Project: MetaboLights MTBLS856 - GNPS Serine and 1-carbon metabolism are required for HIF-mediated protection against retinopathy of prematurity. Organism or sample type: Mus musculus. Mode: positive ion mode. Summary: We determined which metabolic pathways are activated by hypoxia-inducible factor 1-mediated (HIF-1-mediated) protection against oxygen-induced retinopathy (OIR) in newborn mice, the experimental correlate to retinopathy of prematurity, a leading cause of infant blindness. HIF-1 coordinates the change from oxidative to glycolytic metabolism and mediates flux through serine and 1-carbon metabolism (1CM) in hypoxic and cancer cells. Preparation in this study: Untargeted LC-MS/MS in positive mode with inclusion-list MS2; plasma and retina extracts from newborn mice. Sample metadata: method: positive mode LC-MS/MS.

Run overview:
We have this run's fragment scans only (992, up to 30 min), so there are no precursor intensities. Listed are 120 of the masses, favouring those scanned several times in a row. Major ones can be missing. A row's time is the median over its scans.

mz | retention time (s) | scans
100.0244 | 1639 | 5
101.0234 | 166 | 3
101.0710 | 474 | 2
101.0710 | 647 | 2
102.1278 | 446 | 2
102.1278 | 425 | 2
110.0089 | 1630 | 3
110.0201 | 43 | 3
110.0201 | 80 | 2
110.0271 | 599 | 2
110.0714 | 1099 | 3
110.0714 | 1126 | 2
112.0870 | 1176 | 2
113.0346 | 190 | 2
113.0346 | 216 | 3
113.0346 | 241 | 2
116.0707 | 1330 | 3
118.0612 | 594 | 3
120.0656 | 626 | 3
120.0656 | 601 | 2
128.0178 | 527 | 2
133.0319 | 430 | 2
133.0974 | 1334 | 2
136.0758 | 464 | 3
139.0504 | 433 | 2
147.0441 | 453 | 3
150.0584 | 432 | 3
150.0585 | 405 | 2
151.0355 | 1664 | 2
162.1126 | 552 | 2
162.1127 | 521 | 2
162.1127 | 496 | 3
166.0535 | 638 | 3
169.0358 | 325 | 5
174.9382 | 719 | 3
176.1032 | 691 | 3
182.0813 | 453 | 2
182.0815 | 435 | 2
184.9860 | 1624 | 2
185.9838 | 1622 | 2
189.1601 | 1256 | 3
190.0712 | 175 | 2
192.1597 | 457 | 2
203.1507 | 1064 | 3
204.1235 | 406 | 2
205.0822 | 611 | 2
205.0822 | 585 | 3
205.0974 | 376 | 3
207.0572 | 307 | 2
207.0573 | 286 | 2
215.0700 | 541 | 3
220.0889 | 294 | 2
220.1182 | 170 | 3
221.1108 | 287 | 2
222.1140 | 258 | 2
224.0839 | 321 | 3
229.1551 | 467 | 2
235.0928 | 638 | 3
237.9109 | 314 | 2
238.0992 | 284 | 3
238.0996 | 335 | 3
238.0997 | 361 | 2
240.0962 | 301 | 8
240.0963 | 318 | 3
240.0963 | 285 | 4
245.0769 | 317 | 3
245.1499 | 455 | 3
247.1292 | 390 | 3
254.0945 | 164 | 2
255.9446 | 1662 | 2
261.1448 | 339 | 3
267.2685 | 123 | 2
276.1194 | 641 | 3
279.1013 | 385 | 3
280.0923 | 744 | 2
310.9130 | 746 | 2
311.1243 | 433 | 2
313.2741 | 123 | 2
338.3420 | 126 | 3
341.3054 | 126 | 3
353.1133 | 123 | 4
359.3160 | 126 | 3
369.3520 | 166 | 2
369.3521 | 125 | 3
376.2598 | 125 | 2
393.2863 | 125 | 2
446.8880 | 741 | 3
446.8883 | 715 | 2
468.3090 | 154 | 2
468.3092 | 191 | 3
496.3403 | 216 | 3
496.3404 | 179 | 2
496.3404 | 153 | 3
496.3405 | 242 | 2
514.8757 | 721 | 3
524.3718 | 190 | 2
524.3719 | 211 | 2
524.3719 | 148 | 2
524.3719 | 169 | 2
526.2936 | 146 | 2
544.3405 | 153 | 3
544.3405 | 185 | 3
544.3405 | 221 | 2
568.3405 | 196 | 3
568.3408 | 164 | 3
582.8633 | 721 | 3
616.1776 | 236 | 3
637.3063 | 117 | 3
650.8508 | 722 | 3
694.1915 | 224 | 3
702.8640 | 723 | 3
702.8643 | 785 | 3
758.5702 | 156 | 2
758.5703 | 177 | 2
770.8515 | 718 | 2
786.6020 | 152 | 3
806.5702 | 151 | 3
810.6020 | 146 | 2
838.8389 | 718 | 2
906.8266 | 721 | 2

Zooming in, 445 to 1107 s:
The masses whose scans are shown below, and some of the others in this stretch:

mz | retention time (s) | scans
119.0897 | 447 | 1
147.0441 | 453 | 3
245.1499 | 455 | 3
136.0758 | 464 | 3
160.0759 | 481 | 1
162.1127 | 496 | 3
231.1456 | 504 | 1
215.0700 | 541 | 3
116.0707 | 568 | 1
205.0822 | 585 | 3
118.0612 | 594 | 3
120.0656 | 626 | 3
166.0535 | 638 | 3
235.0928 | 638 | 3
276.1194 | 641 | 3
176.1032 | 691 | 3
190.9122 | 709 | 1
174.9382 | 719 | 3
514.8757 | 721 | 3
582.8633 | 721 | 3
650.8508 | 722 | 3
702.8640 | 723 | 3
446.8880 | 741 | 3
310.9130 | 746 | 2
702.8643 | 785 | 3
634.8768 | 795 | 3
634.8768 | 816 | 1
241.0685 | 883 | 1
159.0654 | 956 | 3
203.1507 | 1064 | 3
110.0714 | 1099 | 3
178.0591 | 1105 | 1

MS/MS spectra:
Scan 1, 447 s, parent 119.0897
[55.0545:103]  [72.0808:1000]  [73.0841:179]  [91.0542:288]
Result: The ion is C5H12NO2+. What was isolated is the M+1 isotope of that ion.

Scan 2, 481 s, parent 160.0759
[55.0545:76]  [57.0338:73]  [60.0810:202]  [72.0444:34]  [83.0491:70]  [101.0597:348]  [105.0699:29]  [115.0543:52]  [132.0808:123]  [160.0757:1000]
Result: Precursor loses CO to 132.0808, CH3NO to 115.0543. Fragments: 132.0808 C9H10N+, 57.0338 C3H5O+, 55.0545 C4H7+. Ion C10H10NO+, likely [M+H]+ of C10H9NO; structure open.

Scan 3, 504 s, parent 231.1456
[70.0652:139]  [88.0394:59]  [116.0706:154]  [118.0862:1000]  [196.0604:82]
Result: Fragment formulas: 118.0862 C5H12NO2+, 116.0706 C5H10NO2+, 88.0394 C3H6NO2+, 70.0652 C4H8N+. Ion C9H19N4O3+, likely [M]+ of C9H19N4O3; structure open.
Candidates for C9H19N4O3 [M]+, with the chance of each:
C[N+](C)(C)CC(=O)OCCOCCN=[N+]=[N-] (in silico), p=16%
other, p=84%

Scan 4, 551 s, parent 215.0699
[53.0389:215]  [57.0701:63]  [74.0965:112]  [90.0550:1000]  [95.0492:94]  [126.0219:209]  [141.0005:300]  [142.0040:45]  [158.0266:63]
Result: Fragments with one fitting formula: 95.0492 C6H7O+, 90.0550 C3H8NO2+, 74.0965 C4H12N+, 57.0701 C4H9+, 53.0389 C4H5+.

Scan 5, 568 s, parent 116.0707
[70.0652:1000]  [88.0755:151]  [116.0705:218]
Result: Precursor loses CO to 88.0755, CH2O2 to 70.0652. Assigned product ions: 88.0755 C4H10NO+, 70.0652 C4H8N+. Tentatively Proline, O=C(O)C1CCCN1 or a related isomer (C5H9NO2, [M+H]+).
Candidates for C5H9NO2 [M+H]+, with the chance of each:
Proline, O=C(O)C1CCCN1, p=46%
other, p=54%

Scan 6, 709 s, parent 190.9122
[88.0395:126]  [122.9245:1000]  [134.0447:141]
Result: Reads as salt cluster ion (C2H2O4NaK2+).

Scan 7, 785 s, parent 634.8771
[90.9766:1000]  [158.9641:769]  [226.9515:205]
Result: Likely salt cluster ion.

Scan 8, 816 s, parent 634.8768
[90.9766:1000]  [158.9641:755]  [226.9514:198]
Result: Likely salt cluster ion.

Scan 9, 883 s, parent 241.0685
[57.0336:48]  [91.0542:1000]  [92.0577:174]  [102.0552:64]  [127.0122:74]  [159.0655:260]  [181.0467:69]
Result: Ion C9H14NaO6+, likely [M+Na]+ of C9H14O6; structure open. Another ion of the same compound would help confirm this.

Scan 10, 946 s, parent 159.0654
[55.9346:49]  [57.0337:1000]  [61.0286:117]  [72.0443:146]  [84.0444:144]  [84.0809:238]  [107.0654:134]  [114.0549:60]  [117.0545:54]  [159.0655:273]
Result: Fragments with one fitting formula: 117.0545 C5H9O3+, 114.0549 C5H8NO2+, 84.0444 C4H6NO+, 61.0286 C2H5O2+, 57.0337 C3H5O+.

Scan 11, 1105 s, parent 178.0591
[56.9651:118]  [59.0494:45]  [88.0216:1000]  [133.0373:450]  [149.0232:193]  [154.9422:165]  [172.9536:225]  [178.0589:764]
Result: Precursor loses CH3NO to 133.0373. Tentative composition C6H9N3NaO2+. Another ion of the same compound would help confirm this. Some main peaks are unassigned, so the spectrum may be mixed.

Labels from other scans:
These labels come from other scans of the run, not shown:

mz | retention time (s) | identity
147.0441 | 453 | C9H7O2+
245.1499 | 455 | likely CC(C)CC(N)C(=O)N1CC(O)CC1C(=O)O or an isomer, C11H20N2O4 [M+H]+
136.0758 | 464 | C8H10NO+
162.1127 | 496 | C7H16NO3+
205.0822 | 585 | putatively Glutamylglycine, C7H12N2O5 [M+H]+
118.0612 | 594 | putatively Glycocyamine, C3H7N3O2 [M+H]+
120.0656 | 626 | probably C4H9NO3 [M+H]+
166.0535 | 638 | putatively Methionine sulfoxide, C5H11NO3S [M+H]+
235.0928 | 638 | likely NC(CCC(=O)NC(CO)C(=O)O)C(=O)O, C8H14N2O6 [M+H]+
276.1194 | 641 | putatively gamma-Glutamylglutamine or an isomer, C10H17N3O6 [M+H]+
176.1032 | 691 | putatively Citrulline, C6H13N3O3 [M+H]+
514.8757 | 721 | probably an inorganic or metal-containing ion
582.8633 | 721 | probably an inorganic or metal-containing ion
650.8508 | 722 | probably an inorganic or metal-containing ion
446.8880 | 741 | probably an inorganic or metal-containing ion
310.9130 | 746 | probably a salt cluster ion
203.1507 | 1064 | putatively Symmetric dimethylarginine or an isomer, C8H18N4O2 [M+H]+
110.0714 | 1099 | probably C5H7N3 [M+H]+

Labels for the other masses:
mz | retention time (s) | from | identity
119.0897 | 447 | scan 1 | perhaps an isotope peak of C5H12NO2+
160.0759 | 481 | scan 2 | probably C10H9NO [M+H]+
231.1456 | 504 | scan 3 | probably C9H19N4O3 [M]+
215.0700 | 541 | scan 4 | unlabelled
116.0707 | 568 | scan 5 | tentatively Proline or an isomer, C5H9NO2 [M+H]+
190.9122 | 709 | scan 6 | probably a salt cluster ion
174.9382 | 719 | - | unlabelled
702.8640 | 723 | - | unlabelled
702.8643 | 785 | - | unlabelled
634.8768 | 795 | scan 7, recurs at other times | probably a salt cluster ion (perhaps background, or a peak's tail)
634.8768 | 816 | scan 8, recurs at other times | probably a salt cluster ion (perhaps background, or a peak's tail)
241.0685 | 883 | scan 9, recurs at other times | probably C9H14O6 [M+Na]+ (perhaps background, or a peak's tail)
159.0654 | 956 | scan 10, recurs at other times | unlabelled (perhaps background, or a peak's tail)
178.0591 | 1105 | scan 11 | tentatively C6H9N3NaO2+ (the spectrum may be mixed)